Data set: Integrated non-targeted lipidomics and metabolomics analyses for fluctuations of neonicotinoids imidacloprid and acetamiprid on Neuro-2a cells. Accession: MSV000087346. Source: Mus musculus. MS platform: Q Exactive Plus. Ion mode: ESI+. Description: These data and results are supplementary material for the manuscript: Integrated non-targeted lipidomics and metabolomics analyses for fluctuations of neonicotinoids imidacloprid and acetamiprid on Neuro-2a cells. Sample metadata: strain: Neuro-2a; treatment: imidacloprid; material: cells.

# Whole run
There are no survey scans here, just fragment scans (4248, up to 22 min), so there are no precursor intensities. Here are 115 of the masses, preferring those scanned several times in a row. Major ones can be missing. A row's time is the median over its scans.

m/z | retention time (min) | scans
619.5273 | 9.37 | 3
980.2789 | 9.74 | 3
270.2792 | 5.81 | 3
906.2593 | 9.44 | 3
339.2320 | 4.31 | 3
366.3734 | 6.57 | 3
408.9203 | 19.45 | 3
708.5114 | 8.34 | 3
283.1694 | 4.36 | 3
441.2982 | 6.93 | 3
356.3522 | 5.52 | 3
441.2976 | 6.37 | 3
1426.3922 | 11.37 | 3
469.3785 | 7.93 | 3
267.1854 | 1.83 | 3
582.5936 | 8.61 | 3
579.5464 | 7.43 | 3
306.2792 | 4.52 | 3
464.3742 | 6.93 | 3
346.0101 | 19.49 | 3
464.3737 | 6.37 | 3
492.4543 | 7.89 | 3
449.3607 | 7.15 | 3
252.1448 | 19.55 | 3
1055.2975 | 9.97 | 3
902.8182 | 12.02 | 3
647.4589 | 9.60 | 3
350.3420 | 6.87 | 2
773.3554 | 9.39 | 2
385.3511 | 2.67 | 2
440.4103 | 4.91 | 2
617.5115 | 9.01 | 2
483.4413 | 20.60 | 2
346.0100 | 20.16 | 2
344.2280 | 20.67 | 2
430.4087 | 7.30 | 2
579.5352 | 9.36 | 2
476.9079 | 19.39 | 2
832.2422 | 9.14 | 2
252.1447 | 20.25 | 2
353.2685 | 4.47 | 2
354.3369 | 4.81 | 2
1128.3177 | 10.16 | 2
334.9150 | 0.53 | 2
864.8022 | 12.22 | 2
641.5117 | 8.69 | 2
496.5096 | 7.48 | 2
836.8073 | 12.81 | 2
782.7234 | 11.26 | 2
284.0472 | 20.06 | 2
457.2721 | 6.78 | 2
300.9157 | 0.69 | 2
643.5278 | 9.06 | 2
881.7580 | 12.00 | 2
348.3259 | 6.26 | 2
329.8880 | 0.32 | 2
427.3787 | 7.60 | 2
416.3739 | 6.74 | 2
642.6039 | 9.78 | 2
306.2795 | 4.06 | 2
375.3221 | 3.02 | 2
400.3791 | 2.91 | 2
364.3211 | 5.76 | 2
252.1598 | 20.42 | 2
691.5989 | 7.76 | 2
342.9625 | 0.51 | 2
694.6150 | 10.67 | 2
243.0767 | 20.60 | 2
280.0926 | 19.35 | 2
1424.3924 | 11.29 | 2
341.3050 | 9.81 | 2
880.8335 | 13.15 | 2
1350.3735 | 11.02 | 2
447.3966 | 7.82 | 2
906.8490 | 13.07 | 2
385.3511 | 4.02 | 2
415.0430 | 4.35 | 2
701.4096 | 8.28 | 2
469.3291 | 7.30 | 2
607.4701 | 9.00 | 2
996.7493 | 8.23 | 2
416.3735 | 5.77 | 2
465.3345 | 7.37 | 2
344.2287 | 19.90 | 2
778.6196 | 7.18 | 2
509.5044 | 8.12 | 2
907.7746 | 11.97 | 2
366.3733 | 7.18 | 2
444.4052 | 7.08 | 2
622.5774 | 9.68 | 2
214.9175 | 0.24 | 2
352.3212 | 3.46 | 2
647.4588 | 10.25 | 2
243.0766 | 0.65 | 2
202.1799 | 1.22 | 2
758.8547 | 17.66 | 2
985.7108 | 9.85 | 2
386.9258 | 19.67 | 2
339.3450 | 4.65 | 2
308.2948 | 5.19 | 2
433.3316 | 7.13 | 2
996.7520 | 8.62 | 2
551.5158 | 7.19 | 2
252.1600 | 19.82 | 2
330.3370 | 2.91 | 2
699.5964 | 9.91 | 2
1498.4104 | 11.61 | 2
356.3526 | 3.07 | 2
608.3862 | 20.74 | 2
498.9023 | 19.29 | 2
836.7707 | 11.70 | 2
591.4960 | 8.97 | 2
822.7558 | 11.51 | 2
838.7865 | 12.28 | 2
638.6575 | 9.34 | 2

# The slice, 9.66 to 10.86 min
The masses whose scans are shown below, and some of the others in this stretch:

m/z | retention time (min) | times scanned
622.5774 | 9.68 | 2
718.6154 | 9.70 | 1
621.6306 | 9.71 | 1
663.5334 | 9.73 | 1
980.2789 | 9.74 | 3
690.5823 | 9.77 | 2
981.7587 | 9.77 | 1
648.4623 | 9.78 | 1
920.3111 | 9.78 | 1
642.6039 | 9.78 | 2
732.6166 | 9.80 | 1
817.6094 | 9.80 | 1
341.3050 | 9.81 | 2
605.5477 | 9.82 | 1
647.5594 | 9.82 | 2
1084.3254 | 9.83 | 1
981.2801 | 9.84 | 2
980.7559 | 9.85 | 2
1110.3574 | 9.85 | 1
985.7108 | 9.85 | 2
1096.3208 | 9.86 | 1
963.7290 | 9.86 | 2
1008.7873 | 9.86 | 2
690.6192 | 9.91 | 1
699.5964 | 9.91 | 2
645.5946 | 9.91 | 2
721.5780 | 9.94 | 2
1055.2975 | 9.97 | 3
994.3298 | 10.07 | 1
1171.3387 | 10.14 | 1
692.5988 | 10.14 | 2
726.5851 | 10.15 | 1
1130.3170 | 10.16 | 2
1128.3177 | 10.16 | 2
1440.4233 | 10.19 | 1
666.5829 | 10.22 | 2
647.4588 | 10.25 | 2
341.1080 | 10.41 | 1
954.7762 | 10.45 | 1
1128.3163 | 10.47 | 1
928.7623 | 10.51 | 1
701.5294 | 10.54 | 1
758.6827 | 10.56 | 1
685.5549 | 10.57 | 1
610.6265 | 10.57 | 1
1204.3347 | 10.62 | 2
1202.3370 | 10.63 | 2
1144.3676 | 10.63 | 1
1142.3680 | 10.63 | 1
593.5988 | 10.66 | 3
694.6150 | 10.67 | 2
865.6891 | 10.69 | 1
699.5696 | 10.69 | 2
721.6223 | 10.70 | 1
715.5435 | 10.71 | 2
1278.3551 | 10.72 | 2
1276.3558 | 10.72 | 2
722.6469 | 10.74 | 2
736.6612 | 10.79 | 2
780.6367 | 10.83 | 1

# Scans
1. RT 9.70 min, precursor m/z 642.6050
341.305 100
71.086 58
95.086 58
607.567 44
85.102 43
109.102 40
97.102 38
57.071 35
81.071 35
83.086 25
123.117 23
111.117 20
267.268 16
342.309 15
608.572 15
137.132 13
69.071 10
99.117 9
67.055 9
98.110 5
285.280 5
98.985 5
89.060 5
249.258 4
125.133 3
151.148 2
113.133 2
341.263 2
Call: diacylglycerol; DG 18:0_18:0; C39H76O5; [M+NH4]+. The spectrum gives chain length, not branching or attachment site.
Peaks: 607.567 = C39H75O4+ loss of H2O + NH3 | 341.305 = C21H41O3+ | 285.280 = C18H37O2+ | 267.268 = C18H35O+ | 249.258 = C18H33+ | 137.132 = C10H17+ | 111.117 = C8H15+ | 109.102 = C8H13+ | 99.117 = C7H15+ | 97.102 = C7H13+ | 95.086 = C7H11+ | 85.102 = C6H13+ | 83.086 = C6H11+ | 81.071 = C6H9+ | 71.086 = C5H11+ | 69.071 = C5H9+ | 67.055 = C5H7+ | 57.071 = C4H9+

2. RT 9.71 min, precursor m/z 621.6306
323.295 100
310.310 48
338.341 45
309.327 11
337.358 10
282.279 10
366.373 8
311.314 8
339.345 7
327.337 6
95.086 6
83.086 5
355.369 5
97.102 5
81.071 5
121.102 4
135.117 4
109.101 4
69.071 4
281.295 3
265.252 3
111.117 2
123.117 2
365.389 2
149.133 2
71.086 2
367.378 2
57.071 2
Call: Low-mass fragments fit 95.086 C7H11+, 83.086 C6H11+. Candidate ion formulas, none certain: C40H81N2O2+ 0.27. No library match.

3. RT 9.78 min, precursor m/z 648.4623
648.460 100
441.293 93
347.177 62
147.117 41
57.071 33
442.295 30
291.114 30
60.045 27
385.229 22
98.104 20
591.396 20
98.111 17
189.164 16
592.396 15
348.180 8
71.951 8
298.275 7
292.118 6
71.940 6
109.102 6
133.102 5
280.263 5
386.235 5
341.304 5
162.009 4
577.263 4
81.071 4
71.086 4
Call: C42H64O3P+; most likely C42H63O3P as [M+H]+. No structure assigned. Confidence 0.85. Likely class: Benzene and substituted derivatives. What was isolated is the M+1 isotope of that ion.

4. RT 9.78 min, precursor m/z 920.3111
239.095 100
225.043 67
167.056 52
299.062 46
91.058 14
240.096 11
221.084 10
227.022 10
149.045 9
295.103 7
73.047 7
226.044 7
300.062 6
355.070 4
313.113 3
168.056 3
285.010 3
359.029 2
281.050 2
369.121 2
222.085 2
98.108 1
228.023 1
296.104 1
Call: Likely siloxane background ion. Confidence 0.95.

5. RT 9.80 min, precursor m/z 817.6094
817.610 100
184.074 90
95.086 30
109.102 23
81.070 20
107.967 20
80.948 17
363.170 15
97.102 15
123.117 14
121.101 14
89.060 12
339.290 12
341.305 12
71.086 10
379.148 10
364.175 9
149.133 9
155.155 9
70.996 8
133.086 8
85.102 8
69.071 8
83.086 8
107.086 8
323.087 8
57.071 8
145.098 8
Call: Low-mass fragments fit 155.155 C9H19N2+, 149.133 C11H17+, 145.098 C6H13N2O2+, 121.101 C9H13+, 109.102 C8H13+, 107.086 C8H11+, 97.102 C7H13+, 95.086 C7H11+, 89.060 C4H9O2+, 85.102 C6H13+, 83.086 C6H11+, 81.070 C6H9+, 71.086 C5H11+, 69.071 C5H9+, 57.071 C4H9+. No formula scored well. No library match.

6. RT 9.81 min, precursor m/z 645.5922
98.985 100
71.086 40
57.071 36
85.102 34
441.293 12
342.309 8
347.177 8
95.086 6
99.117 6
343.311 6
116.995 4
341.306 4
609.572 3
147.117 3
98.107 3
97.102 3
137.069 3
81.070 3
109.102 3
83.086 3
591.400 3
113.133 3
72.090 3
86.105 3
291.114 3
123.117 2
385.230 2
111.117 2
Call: C39H82O4P+; most likely C39H81O4P as [M+H]+. No structure assigned. Confidence 0.76. Likely class: Organic phosphoric acids and derivatives.
Possible structures for C39H81O4P [M+H]+ (probability): tris(11-methyldodecyl) phosphate, CC(C)CCCCCCCCCCOP(=O)(OCCCCCCCCCCC(C)C)OCCCCCCCCCCC(C)C 6% | tritridecyl phosphate, CCCCCCCCCCCCCOP(=O)(OCCCCCCCCCCCCC)OCCCCCCCCCCCCC 5% | not listed 89%
Peaks: 99.117 = C7H15+ | 98.985 = H4O4P+ | 95.086 = C7H11+ | 85.102 = C6H13+ | 71.086 = C5H11+ | 57.071 = C4H9+

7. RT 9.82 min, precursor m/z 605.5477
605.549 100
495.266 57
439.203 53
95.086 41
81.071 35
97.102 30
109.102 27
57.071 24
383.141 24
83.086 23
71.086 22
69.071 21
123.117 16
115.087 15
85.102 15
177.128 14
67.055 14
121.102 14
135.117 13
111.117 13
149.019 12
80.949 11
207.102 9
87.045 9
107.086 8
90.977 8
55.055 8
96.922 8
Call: Low-mass fragments fit 135.117 C10H15+, 121.102 C9H13+, 115.087 C5H11N2O+, 111.117 C8H15+, 109.102 C8H13+, 107.086 C8H11+, 97.102 C7H13+, 95.086 C7H11+, 87.045 C4H7O2+, 85.102 C6H13+, 83.086 C6H11+, 81.071 C6H9+, 71.086 C5H11+, 69.071 C5H9+, 67.055 C5H7+, 57.071 C4H9+, 55.055 C4H7+. No formula scored well. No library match.

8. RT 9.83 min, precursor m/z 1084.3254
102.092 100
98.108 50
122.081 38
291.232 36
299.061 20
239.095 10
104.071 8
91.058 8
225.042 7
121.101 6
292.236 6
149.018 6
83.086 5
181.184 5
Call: Low-mass fragments fit 122.081 C4H12NO3+, 121.101 C9H13+, 104.071 C4H10NO2+, 102.092 C5H12NO+, 83.086 C6H11+. No formula scored well. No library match.

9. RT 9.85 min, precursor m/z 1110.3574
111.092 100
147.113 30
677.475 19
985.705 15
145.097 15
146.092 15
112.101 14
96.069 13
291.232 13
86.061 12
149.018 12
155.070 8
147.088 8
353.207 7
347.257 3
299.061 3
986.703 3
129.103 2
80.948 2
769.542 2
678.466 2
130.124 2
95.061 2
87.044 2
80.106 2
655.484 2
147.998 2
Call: Low-mass fragments fit 147.113 C6H15N2O2+, 146.092 C5H12N3O2+, 145.097 C6H13N2O2+, 111.092 C6H11N2+, 86.061 C4H8NO+. No formula scored well. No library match.

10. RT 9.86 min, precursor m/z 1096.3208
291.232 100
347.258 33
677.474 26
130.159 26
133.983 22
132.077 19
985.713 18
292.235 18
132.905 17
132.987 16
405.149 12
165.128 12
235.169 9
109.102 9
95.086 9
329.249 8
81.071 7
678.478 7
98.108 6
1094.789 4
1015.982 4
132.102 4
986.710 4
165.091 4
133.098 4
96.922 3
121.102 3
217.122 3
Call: Low-mass fragments fit 130.159 C8H20N+, 109.102 C8H13+, 95.086 C7H11+, 81.071 C6H9+. No formula scored well. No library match.

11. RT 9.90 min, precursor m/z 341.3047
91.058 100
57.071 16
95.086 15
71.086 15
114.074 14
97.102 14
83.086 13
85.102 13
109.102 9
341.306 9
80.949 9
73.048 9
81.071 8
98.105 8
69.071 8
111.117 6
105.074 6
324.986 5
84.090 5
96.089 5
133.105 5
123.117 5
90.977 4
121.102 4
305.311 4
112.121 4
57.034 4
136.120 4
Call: Ion formula C21H41O3+; adduct and structure open. Possibly formed in the source. Some main peaks are unassigned, so the spectrum may be mixed.

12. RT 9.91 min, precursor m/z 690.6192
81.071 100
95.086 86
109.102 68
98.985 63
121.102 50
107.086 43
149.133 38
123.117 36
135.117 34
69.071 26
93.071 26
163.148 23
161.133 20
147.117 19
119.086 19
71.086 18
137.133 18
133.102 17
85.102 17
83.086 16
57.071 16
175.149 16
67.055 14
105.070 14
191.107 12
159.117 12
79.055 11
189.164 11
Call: The ion is best explained as C47H80NO2+.
Peaks: 191.107 = C12H15O2+ | 189.164 = C14H21+ | 175.149 = C13H19+ | 163.148 = C12H19+ | 161.133 = C12H17+ | 159.117 = C12H15+ | 149.133 = C11H17+ | 147.117 = C11H15+ | 137.133 = C10H17+ | 135.117 = C10H15+ | 133.102 = C10H13+ | 121.102 = C9H13+ | 119.086 = C9H11+ | 109.102 = C8H13+ | 107.086 = C8H11+ | 105.070 = C8H9+ | 95.086 = C7H11+ | 93.071 = C7H9+ | 85.102 = C6H13+ | 83.086 = C6H11+ | 81.071 = C6H9+ | 79.055 = C6H7+ | 71.086 = C5H11+ | 69.071 = C5H9+ | 67.055 = C5H7+ | 57.071 = C4H9+

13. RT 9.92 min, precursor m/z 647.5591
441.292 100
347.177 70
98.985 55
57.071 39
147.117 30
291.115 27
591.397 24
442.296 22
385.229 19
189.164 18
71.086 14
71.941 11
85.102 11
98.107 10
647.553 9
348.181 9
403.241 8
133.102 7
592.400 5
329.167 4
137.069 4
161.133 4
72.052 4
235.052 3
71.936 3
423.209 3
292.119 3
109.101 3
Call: This mass peaks at the same time as that of scan 1, and the two masses fit one molecule, C39H76O5, as [M+NH4]+ there and [M+Na]+ here. The ion is then C39H76NaO5+.

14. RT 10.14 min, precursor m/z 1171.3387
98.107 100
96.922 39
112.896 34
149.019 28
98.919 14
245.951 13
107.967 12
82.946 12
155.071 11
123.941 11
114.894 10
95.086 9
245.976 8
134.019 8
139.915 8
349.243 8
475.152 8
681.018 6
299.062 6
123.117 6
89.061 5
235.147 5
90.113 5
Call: Low-mass fragments fit 155.071 C8H11O3+, 95.086 C7H11+, 89.061 C4H9O2+. No formula scored well. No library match.

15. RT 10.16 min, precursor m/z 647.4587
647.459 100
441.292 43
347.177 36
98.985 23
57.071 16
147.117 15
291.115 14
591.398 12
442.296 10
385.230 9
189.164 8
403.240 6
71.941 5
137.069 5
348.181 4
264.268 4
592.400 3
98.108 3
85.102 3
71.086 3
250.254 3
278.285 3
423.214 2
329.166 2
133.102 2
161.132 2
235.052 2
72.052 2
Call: C42H64O3P+; most likely C42H63O3P as [M+H]+. No structure assigned. Confidence 0.91. Likely class: Benzene and substituted derivatives.
Peaks: 647.459 = C42H64O3P+ precursor | 591.398 = C38H56O3P+ loss of C4H8 | 403.240 = C24H36O3P+ | 347.177 = C20H28O3P+ | 291.115 = C16H20O3P+ | 235.052 = C12H12O3P+ | 189.164 = C14H21+ | 161.132 = C12H17+ | 147.117 = C11H15+ | 133.102 = C10H13+ | 85.102 = C6H13+ | 71.086 = C5H11+ | 57.071 = C4H9+

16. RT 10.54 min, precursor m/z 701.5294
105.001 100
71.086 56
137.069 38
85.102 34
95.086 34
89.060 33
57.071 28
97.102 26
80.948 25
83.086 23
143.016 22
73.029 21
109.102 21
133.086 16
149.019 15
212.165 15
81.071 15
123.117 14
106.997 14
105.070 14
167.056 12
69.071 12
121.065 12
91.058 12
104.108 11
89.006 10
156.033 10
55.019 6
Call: Low-mass fragments fit 133.086 C6H13O3+, 121.065 C8H9O+, 109.102 C8H13+, 105.070 C8H9+, 104.108 C5H14NO+, 97.102 C7H13+, 95.086 C7H11+, 89.060 C4H9O2+, 85.102 C6H13+, 83.086 C6H11+, 81.071 C6H9+, 73.029 C3H5O2+, 71.086 C5H11+, 69.071 C5H9+, 57.071 C4H9+, 55.019 C3H3O+. Often a marker: 133.086 (polyethylene glycol unit), 89.060 (polyethylene glycol unit); isomers are possible. No formula scored well. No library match.

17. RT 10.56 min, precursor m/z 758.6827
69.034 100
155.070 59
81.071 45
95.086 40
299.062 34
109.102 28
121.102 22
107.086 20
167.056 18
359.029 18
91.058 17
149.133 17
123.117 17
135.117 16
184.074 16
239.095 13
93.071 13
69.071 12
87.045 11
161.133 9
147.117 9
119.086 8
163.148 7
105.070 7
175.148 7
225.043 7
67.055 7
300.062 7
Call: Low-mass fragments fit 163.148 C12H19+, 161.133 C12H17+, 149.133 C11H17+, 147.117 C11H15+, 135.117 C10H15+, 121.102 C9H13+, 119.086 C9H11+, 109.102 C8H13+, 107.086 C8H11+, 105.070 C8H9+, 95.086 C7H11+, 93.071 C7H9+, 87.045 C4H7O2+, 81.071 C6H9+, 69.071 C5H9+, 69.034 C4H5O+, 67.055 C5H7+. No formula scored well. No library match.

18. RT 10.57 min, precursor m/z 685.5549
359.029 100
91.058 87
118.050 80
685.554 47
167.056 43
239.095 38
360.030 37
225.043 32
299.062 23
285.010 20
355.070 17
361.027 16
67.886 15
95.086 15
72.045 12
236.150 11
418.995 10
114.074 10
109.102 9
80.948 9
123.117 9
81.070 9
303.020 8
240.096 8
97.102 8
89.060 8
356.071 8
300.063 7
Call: Low-mass fragments fit 118.050 C4H8NO3+, 109.102 C8H13+, 97.102 C7H13+, 95.086 C7H11+, 89.060 C4H9O2+, 81.070 C6H9+, 72.045 C3H6NO+. No formula scored well. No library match.

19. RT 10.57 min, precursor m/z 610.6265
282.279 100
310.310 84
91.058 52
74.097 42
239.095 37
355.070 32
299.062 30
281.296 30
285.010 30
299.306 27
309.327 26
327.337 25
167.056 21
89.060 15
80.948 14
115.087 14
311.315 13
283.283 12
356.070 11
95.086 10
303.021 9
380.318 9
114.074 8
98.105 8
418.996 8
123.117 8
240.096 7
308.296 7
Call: Low-mass fragments fit 115.087 C5H11N2O+, 95.086 C7H11+, 89.060 C4H9O2+, 74.097 C4H12N+. Often a marker: 89.060 (polyethylene glycol unit); isomers are possible. No formula scored well. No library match.

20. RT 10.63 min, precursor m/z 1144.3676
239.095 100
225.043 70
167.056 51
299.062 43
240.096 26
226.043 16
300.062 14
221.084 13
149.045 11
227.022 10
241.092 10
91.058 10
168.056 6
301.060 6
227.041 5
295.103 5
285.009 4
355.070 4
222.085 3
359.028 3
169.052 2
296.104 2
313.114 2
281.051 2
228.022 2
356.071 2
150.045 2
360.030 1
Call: Likely siloxane background ion. Confidence 0.95.

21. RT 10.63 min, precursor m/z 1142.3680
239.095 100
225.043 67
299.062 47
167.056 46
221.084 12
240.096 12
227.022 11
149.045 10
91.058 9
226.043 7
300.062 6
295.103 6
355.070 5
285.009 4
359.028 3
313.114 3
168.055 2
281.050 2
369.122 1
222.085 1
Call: Likely siloxane background ion. Confidence 0.95.

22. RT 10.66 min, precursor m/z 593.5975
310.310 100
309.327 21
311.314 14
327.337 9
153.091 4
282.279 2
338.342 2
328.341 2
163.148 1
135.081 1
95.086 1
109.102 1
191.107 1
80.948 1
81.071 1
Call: Likely CCCCCCCCCCCCCCCCCC(=O)NCCNC(=O)CCCCCCCCCCCCCCCCC or a close isomer (C38H76N2O2, [M+H]+). Confidence 0.75. Likely class: Fatty Acyls.
Peaks: 327.337 = C20H43N2O+ | 310.310 = C20H40NO+ | 309.327 = C20H41N2+

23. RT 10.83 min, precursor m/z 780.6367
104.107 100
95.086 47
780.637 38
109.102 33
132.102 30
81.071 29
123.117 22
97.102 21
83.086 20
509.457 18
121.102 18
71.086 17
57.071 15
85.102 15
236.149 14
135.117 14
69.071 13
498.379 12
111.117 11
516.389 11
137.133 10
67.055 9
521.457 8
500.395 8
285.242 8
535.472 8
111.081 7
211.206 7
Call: Low-mass fragments fit 137.133 C10H17+, 135.117 C10H15+, 121.102 C9H13+, 111.117 C8H15+, 111.081 C7H11O+, 109.102 C8H13+, 104.107 C5H14NO+, 97.102 C7H13+, 95.086 C7H11+, 85.102 C6H13+, 83.086 C6H11+, 81.071 C6H9+, 71.086 C5H11+, 69.071 C5H9+, 67.055 C5H7+, 57.071 C4H9+. Often a marker: 104.107 (choline); isomers are possible. No formula scored well. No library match.

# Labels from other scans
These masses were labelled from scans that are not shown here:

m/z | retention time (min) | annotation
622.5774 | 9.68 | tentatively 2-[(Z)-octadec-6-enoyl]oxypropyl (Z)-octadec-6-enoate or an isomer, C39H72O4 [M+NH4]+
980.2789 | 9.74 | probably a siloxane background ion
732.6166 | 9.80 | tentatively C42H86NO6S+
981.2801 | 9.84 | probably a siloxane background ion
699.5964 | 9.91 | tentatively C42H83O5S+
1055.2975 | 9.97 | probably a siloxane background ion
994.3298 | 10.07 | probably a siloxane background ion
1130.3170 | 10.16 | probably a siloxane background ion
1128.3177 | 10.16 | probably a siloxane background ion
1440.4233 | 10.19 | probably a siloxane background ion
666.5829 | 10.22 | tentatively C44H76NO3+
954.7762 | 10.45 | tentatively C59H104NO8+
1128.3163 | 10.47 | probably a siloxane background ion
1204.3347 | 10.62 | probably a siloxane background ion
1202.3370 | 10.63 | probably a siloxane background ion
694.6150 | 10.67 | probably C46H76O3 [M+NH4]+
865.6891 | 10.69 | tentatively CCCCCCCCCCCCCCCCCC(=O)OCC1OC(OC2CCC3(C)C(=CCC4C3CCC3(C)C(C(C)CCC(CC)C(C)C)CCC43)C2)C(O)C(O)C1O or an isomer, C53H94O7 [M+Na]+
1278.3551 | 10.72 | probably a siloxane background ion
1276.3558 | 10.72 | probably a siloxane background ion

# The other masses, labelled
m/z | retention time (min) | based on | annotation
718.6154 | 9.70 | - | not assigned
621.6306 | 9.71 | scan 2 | not assigned
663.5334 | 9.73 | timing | probably [M+K]+ of the molecule that gives 642.6039 (DG 18:0_18:0)
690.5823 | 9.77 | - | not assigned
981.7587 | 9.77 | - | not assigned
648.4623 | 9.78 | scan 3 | perhaps an isotope peak of C42H64O3P+
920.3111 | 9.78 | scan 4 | probably a siloxane background ion
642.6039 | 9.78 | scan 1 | DG 18:0_18:0, C39H76O5 [M+NH4]+
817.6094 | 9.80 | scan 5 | not assigned
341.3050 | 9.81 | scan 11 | probably C21H41O3+ (the spectrum may be mixed)
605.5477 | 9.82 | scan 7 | not assigned
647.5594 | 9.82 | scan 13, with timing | probably [M+Na]+ of the molecule that gives 642.6039 (DG 18:0_18:0)
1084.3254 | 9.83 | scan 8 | not assigned
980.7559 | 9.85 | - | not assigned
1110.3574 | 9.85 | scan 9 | not assigned
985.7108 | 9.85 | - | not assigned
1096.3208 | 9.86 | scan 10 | not assigned
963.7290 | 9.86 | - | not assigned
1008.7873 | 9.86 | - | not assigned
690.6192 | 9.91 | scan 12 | C47H80NO2+
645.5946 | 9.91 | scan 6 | probably C39H81O4P [M+H]+
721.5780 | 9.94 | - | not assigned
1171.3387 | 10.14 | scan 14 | not assigned
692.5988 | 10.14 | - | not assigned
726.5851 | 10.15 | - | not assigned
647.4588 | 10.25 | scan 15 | probably C42H63O3P [M+H]+
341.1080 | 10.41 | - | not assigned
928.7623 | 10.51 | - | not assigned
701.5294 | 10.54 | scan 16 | not assigned
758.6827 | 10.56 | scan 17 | not assigned
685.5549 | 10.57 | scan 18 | not assigned
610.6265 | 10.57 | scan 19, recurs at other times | not assigned (perhaps background, or a peak's tail)
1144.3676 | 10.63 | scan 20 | probably a siloxane background ion
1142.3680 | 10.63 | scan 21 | probably a siloxane background ion
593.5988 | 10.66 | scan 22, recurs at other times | likely CCCCCCCCCCCCCCCCCC(=O)NCCNC(=O)CCCCCCCCCCCCCCCCC or an isomer, C38H76N2O2 [M+H]+, usually a lab contaminant (perhaps background, or a peak's tail)
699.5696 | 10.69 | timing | probably [M+Na]+ of the molecule that gives 694.6150 (C46H76O3)
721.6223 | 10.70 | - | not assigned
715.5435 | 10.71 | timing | probably [M+K]+ of the molecule that gives 694.6150 (C46H76O3)
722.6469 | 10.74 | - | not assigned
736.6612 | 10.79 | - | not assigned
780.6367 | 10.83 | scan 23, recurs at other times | not assigned (perhaps background, or a peak's tail)

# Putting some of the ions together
- At 9.78 min, 3 masses probably come from one molecule, DG 18:0_18:0 (C39H76O5): 642.6039 [M+NH4]+, 647.5594 [M+Na]+ and 663.5334 [M+K]+.
- At 10.67 min, 3 masses probably come from one molecule, C46H76O3: 694.6150 [M+NH4]+, 699.5696 [M+Na]+ and 715.5435 [M+K]+.